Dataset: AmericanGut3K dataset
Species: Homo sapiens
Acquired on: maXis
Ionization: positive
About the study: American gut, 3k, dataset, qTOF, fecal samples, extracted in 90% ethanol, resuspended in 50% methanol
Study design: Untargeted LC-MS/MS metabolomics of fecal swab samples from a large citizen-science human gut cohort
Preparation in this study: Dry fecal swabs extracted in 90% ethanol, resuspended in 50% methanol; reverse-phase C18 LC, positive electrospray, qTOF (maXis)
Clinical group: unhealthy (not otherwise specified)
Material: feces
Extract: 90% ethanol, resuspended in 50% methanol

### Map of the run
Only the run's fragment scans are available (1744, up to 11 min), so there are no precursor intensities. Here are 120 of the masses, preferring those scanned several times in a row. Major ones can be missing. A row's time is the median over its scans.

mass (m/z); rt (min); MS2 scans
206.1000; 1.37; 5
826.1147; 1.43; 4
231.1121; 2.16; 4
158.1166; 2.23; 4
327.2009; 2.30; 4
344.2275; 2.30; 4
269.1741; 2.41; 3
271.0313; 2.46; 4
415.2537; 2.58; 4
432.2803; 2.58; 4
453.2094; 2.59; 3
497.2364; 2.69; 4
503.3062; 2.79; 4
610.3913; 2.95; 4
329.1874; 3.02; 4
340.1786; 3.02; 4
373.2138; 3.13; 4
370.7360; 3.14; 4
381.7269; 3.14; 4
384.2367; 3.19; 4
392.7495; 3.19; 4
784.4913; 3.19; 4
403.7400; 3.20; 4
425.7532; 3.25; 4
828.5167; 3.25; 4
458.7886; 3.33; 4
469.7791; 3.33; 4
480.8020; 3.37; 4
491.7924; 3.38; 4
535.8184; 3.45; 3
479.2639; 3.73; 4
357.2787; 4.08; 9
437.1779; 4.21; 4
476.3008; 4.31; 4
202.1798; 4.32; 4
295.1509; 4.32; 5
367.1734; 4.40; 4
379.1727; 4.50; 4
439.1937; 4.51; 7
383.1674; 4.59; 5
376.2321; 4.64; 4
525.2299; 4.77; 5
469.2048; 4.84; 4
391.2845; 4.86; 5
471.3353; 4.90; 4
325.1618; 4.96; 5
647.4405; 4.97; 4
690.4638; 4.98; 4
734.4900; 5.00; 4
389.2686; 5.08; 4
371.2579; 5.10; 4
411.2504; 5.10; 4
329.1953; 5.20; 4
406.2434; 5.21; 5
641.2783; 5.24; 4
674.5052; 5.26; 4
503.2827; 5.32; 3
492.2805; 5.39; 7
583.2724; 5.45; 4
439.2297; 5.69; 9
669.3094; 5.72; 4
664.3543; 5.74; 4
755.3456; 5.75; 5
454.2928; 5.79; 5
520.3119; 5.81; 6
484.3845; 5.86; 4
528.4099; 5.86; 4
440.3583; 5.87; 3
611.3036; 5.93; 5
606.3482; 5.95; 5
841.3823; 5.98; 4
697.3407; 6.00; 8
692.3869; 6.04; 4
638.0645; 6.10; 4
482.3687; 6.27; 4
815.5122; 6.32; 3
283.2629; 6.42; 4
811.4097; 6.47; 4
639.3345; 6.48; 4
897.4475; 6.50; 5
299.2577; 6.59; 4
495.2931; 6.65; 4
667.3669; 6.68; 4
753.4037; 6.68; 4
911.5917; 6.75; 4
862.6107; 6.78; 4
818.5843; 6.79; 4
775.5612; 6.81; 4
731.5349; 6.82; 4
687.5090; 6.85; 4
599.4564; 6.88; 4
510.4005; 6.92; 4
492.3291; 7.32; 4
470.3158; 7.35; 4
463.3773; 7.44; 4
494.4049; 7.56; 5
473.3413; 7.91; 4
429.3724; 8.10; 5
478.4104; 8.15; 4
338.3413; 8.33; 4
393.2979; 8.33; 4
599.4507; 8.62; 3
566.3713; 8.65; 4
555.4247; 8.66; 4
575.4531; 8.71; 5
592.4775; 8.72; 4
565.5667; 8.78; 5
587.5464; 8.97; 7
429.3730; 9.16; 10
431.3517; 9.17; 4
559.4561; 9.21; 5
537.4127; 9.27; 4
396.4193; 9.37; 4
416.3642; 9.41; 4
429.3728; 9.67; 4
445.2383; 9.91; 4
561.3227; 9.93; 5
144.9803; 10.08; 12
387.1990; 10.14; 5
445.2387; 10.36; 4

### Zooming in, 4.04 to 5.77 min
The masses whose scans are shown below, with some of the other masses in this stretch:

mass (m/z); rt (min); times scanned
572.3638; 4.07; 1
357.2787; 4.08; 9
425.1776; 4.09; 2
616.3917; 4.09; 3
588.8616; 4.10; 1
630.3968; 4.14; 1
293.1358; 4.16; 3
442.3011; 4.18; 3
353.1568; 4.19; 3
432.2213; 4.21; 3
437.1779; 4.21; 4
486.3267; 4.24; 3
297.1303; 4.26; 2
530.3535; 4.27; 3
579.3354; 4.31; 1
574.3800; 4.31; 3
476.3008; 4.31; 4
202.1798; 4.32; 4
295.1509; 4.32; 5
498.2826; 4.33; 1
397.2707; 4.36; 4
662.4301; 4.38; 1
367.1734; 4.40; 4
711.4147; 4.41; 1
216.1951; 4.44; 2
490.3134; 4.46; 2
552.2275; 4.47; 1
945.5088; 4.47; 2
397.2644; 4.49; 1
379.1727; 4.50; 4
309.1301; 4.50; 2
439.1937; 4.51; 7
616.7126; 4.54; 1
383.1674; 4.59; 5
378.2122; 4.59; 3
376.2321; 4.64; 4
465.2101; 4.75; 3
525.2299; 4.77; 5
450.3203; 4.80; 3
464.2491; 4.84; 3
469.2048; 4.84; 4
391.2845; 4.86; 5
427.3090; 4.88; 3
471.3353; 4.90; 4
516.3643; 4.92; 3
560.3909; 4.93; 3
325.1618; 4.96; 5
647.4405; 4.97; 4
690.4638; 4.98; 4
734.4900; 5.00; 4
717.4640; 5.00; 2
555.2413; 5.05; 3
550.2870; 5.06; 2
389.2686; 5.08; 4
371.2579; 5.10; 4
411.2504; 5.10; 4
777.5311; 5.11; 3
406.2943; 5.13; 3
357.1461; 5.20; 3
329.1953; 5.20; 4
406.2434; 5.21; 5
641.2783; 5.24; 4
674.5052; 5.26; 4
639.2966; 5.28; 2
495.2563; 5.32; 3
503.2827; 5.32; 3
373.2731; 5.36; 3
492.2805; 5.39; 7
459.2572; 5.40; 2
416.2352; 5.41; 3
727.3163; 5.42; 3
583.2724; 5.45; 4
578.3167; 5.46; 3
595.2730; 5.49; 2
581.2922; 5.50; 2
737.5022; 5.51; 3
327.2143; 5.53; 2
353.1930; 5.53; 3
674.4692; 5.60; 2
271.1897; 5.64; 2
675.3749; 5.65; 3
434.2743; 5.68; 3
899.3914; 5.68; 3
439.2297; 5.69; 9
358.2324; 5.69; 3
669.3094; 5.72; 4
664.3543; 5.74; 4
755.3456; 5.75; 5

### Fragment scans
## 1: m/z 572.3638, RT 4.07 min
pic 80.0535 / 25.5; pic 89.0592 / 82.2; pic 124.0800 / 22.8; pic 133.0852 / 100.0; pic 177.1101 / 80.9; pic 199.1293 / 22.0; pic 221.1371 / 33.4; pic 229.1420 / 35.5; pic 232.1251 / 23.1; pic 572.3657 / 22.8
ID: Ion formula probably C26H54NO12+.

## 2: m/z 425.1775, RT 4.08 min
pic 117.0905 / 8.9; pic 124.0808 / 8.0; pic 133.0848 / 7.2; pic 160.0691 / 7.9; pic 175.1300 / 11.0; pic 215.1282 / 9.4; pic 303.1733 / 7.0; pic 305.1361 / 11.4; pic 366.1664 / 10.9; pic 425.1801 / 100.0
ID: Ion formula probably C19H30NaO9+. Another ion of the same compound would help confirm this.

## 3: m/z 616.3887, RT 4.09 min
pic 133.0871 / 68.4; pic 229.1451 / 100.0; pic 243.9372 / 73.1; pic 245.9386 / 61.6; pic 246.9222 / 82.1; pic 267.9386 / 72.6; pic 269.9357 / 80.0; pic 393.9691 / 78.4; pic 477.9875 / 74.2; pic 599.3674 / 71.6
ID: Ion formula probably C28H58NO13+. This scan alone may not settle the call. Much of the strong signal is not assigned to this ion.

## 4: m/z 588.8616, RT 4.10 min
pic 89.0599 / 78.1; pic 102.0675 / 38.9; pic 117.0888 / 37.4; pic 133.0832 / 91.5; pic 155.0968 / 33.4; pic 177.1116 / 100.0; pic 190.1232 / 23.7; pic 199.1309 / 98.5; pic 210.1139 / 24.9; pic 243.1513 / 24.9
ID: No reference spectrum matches. No confident formula. Low-mass fragments fit 89.0599 C4H9O2+. Often a marker: 89.0599 (polyethylene glycol unit); isomers are possible.

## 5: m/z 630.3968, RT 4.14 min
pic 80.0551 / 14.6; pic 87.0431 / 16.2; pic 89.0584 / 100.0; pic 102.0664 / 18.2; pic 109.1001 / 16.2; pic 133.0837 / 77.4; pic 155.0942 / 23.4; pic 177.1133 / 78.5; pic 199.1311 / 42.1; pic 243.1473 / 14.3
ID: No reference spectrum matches. No confident formula. Low-mass fragments fit 87.0431 C4H7O2+.

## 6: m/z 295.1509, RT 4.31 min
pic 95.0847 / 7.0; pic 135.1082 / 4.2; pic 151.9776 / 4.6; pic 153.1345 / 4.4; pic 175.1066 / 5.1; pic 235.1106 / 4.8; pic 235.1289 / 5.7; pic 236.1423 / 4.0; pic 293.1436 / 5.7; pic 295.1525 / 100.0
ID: Ion formula probably C14H24NaO5+. This scan alone may not settle the call.

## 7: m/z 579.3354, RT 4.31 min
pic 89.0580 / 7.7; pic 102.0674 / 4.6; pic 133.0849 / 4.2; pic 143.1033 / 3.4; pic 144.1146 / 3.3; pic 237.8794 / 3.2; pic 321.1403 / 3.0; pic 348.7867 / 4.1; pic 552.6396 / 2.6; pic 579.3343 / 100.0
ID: Ion formula probably C26H52NaO12+. Another ion of the same compound would help confirm this.

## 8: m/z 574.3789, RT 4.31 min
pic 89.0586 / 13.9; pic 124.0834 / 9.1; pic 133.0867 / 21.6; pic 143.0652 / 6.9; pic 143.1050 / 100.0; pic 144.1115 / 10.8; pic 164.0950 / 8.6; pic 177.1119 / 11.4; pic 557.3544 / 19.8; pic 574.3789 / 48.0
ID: Composition C26H56NO12+; not identified further. This scan alone may not settle the call.

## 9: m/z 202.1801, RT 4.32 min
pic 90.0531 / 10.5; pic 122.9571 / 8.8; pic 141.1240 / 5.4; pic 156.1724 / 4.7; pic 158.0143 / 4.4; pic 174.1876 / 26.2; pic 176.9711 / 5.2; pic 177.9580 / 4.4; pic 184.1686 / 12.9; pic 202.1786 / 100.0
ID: Ion C11H24NO2+, likely [M+H]+ of C11H23NO2; structure open.

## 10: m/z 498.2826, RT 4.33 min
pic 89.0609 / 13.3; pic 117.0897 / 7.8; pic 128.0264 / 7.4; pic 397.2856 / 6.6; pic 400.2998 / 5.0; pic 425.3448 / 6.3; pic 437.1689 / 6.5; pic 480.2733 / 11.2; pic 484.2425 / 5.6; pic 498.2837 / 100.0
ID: Ion formula probably C27H41NNaO6+. This scan alone may not settle the call.

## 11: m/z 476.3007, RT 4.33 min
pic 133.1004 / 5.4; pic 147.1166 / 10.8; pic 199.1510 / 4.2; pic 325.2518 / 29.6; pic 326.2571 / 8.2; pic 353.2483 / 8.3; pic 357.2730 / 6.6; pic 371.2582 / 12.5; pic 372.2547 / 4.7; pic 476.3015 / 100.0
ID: Ion C27H42NO6+, likely [M+H]+ of C27H41NO6; structure open. (p = 0.74). Class: Steroids and steroid derivatives.
Assigned peaks:
  133.1004: C10H13+
  147.1166: C11H15+
  325.2518: C23H33O+
  353.2483: C24H33O2+
  371.2582: C24H35O3+
  372.2547: C23H34NO3+
  476.3015: C27H42NO6+ precursor

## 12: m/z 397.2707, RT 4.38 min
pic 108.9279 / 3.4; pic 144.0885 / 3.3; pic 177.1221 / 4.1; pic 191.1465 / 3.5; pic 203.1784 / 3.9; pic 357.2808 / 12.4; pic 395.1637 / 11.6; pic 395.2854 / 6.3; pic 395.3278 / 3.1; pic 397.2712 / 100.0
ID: Ion formula probably C24H38NaO3+. This scan alone may not settle the call.

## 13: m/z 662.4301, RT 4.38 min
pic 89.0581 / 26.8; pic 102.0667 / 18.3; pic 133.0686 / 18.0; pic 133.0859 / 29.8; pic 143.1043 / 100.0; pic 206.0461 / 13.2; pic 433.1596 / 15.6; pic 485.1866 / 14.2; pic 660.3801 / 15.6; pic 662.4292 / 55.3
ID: Composition C30H64NO14+; not identified further. This scan alone may not settle the call. Much of the strong signal is not assigned to this ion.

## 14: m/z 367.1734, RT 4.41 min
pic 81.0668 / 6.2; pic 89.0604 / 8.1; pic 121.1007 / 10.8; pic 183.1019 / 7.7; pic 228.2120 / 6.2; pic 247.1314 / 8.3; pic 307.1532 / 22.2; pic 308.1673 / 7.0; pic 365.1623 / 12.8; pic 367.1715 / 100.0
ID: Ion formula probably C17H28NaO7+. This scan alone may not settle the call.

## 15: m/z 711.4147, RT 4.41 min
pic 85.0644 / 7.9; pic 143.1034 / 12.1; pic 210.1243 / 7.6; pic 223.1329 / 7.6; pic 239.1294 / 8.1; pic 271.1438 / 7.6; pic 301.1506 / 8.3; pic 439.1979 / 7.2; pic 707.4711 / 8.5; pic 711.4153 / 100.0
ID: Ion formula probably C32H64NaO15+. Another ion of the same compound would help confirm this.

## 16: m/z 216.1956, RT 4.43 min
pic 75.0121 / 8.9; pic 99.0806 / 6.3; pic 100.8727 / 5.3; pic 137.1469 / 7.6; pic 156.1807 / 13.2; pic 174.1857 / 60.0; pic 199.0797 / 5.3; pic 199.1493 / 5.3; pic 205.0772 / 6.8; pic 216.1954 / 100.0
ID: Ion formula probably C12H26NO2+. (p = 0.84).
Assigned peaks:
  99.0806: C6H11O+
  174.1857: C10H24NO+ (loss of C2H2O)
  216.1954: C12H26NO2+ precursor
Possible structures for C12H25NO2 [M+H]+ (probability):
  4-(hexylamino)butyl acetate, CCCCCCNCCCCOC(C)=O 0.20
  5-(3-methylbutylamino)pentyl acetate, CC(=O)OCCCCCNCCC(C)C 0.03
  other 0.77

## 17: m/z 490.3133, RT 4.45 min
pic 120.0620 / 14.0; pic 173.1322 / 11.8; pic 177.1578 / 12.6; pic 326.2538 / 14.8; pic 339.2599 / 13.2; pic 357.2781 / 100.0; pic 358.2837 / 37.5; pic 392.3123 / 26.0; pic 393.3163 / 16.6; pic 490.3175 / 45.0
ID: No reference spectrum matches. No confident formula. Low-mass fragments fit 173.1322 C13H17+.

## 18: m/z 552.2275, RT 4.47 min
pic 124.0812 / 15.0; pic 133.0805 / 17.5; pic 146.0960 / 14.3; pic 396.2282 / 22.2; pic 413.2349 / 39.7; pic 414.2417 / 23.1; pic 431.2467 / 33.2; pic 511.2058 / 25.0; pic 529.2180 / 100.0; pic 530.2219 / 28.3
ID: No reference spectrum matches. No confident formula. Low-mass fragments fit 146.0960 C10H12N+.

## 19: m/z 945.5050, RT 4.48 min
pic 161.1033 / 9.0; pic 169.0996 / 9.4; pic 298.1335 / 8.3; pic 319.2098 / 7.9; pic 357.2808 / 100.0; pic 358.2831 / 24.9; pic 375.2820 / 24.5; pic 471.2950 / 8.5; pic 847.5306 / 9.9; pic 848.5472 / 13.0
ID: Ion formula probably C48H81O14S2+. (p = 0.60).
Assigned peaks:
  357.2808: C21H41O2S+
  848.5472: C48H80O10S+•

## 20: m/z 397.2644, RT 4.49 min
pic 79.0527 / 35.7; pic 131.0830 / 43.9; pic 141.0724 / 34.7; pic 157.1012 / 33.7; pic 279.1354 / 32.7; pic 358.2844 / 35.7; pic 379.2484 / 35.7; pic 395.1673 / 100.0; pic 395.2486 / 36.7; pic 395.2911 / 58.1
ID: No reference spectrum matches. No confident formula. Low-mass fragments fit 157.1012 C12H13+.

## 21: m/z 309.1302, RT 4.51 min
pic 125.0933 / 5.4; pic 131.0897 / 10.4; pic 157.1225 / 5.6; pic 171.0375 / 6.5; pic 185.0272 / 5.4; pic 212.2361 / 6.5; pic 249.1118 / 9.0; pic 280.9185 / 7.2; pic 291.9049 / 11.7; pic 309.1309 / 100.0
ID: Ion formula probably C14H22NaO6+. This scan alone may not settle the call.

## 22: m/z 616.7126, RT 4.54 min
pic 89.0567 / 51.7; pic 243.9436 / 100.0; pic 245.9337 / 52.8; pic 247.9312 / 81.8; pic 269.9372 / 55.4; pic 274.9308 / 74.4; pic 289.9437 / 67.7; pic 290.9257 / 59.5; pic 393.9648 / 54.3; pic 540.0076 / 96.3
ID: Reads as inorganic or metal-containing ion. (p = 0.80)

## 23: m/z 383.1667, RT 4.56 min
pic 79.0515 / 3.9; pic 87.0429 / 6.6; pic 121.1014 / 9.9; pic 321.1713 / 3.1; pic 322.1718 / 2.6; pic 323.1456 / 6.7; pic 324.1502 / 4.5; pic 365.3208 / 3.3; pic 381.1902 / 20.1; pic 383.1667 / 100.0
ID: Ion formula probably C17H28NaO8+. This scan alone may not settle the call.

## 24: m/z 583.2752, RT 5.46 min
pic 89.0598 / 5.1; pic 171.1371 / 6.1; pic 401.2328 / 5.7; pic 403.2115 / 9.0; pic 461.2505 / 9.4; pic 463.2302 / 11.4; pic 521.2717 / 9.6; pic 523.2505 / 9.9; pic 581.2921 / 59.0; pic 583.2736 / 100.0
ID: Ion formula probably C27H44NaO12+. This scan alone may not settle the call.

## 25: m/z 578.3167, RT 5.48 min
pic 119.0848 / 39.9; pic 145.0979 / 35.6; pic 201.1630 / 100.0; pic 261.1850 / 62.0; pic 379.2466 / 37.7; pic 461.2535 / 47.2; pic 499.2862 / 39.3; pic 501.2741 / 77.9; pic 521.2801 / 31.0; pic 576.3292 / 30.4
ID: Ion formula probably C27H48NO12+. (p = 0.63).
Assigned peaks:
  119.0848: C9H11+
  201.1630: C15H21+
  261.1850: C17H25O2+
  379.2466: C22H35O5+
  461.2535: C26H37O7+
  499.2862: C26H43O9+ (loss of CH5NO3)
  521.2801: C24H43NO11+•

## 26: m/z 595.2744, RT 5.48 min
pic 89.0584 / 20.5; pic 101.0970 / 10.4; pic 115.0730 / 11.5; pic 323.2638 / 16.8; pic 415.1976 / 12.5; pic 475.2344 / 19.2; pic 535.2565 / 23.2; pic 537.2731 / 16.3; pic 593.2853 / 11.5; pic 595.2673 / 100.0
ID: Ion formula probably C28H44NaO12+. This scan alone may not settle the call.

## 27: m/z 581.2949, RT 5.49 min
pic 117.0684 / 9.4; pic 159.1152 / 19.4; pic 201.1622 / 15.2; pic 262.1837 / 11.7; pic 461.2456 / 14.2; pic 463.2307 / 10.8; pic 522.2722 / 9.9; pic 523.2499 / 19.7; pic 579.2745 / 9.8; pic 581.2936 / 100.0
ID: Ion formula probably C28H46NaO11+. This scan alone may not settle the call.

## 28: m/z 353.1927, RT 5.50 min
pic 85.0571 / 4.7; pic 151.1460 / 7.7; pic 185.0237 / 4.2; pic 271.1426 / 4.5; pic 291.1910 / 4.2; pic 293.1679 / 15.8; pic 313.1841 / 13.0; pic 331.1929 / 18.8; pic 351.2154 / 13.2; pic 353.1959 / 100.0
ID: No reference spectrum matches. No confident formula.

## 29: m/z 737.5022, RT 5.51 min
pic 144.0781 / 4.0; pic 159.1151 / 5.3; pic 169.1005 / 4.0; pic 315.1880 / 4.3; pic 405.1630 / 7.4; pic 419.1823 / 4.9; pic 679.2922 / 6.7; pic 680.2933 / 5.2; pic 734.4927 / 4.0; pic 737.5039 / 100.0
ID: Ion formula probably C36H74NaO13+. Another ion of the same compound would help confirm this.

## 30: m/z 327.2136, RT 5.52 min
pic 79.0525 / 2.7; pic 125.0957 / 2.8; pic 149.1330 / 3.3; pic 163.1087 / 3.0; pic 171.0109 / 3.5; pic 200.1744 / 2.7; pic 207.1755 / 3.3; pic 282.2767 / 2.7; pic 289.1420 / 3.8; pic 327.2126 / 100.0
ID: Ion formula probably C16H32NaO5+. Another ion of the same compound would help confirm this.

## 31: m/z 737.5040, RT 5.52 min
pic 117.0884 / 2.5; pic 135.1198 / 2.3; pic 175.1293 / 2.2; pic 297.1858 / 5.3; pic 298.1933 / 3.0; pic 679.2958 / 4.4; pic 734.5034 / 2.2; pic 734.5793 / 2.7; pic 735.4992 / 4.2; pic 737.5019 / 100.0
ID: Composition C36H74NaO13+; not identified further. Another ion of the same compound would help confirm this.

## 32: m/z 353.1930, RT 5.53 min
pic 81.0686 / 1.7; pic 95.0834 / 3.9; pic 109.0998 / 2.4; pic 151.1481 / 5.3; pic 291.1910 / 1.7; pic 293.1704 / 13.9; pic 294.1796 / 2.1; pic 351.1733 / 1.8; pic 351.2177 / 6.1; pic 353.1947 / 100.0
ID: Composition C17H30NaO6+; not identified further. This scan alone may not settle the call. (p = 0.91).
Assigned peaks:
  151.1481: C11H19+
  291.1910: C16H28NaO3+ (loss of CH2O3)
  293.1704: C15H26NaO4+ (loss of C2H4O2)
  353.1947: C17H30NaO6+ precursor

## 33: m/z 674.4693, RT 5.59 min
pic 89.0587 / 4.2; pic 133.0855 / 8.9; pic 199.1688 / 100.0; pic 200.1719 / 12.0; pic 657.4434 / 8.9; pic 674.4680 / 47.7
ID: Likely CCCCCCCCCC(=O)OCCOCCOCCOCCOCCOCCOCCOCCOCCOCCOCCO (C32H64O13, [M+NH4]+). (p = 0.76). Class: Fatty Acyls.
Assigned peaks:
  89.0587: C4H9O2+ from *CCOCCO
  133.0855: C6H13O3+ from *CCOCCOCCO
  199.1688: C12H23O2+ from *CCOC(=O)CCCCCCCCC
  657.4434: C32H65O13+ (loss of NH3)
  674.4680: C32H68NO13+ precursor
Possible structures for C32H64O13 [M+NH4]+ (probability):
  CCCCCCCCCC(=O)OCCOCCOCCOCCOCCOCCOCCOCCOCCOCCOCCO 0.76
  other 0.24

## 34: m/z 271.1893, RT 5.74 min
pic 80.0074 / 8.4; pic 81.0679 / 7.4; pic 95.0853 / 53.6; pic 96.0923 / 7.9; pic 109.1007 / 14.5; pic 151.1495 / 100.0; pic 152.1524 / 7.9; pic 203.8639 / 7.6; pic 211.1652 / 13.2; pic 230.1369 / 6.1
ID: Composition C15H27O4+; not identified further. This scan alone may not settle the call.

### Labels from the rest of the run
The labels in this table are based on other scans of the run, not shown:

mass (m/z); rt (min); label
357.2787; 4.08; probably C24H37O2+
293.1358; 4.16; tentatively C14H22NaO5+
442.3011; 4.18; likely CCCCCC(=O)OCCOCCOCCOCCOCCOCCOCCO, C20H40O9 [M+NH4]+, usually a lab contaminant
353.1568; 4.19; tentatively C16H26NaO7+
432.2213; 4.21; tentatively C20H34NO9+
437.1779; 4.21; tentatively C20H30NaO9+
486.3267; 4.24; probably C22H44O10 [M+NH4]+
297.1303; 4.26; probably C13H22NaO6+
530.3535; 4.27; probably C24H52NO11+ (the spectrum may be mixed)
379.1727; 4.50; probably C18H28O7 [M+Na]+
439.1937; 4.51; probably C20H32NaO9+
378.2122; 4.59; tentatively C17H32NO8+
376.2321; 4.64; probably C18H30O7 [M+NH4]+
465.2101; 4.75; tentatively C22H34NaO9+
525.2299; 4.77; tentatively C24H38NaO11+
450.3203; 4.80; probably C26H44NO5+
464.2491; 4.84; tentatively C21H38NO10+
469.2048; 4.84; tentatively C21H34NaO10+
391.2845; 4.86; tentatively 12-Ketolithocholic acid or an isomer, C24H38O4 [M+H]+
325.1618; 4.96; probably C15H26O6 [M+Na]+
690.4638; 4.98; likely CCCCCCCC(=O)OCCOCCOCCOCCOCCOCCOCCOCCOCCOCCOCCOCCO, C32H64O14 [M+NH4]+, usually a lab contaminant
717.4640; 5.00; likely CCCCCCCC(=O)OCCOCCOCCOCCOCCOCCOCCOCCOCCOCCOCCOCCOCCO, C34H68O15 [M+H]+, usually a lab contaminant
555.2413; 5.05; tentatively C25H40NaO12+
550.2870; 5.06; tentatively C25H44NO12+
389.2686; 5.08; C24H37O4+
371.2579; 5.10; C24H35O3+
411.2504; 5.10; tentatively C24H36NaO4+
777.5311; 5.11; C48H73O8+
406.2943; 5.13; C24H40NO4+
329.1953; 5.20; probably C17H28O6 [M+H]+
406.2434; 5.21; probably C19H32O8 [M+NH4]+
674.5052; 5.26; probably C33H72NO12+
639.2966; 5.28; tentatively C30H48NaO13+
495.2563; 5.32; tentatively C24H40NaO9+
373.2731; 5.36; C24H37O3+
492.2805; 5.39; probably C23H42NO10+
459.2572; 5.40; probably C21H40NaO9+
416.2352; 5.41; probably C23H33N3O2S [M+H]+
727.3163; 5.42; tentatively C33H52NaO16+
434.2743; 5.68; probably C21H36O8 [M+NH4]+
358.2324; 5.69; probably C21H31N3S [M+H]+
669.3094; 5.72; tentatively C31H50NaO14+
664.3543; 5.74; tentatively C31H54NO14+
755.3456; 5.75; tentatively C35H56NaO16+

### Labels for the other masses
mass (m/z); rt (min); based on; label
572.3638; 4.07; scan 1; tentatively C26H54NO12+
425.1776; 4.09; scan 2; tentatively C19H30NaO9+
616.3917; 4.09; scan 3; tentatively C28H58NO13+ (the spectrum may be mixed)
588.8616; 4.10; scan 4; not assigned
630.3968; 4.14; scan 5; not assigned
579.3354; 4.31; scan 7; tentatively C26H52NaO12+
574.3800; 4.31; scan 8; probably C26H56NO12+
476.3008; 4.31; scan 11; probably C27H41NO6 [M+H]+
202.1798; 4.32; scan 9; probably C11H23NO2 [M+H]+
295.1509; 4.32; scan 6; tentatively C14H24NaO5+
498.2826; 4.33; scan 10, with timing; probably [M+Na]+ of the molecule that gives 476.3008 (C27H41NO6)
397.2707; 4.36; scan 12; tentatively C24H38NaO3+
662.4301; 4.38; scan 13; probably C30H64NO14+ (the spectrum may be mixed)
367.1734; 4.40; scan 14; tentatively C17H28NaO7+
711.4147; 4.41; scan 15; tentatively C32H64NaO15+
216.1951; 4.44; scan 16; tentatively C12H26NO2+
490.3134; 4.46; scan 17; not assigned
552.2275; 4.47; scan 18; not assigned
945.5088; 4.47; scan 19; tentatively C48H81O14S2+
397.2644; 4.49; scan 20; not assigned
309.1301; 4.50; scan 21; tentatively C14H22NaO6+
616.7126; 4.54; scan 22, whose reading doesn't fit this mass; not assigned
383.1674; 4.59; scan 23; tentatively C17H28NaO8+
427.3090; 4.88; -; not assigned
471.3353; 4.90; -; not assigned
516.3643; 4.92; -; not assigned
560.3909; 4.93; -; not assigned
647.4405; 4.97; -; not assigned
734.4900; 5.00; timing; probably [M+NH4]+ of the molecule that gives 717.4640 (C34H68O15), usually a lab contaminant
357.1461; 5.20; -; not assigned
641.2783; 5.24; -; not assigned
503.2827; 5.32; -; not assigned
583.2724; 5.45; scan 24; tentatively C27H44NaO12+
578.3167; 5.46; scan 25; tentatively C27H48NO12+
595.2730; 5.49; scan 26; tentatively C28H44NaO12+
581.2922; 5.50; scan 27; tentatively C28H46NaO11+
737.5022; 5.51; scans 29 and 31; tentatively C36H74NaO13+
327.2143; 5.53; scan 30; tentatively C16H32NaO5+
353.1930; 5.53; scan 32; probably C17H30NaO6+
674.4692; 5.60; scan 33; likely CCCCCCCCCC(=O)OCCOCCOCCOCCOCCOCCOCCOCCOCCOCCOCCO, C32H64O13 [M+NH4]+, usually a lab contaminant
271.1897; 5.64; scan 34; probably C15H27O4+
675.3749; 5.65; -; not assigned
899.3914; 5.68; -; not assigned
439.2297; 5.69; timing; probably [M+Na]+ of the molecule that gives 434.2743 (C21H36O8)

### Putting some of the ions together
- At 4.31 min, 2 masses probably come from one molecule, C27H41NO6: 476.3008 [M+H]+ and 498.2826 [M+Na]+.
- At 5.00 min, 2 masses probably come from one molecule, likely CCCCCCCC(=O)OCCOCCOCCOCCOCCOCCOCCOCCOCCOCCOCCOCCOCCO (C34H68O15), usually a lab contaminant: 717.4640 [M+H]+ and 734.4900 [M+NH4]+.
- At 5.68 min, 2 masses probably come from one molecule, C21H36O8: 434.2743 [M+NH4]+ and 439.2297 [M+Na]+.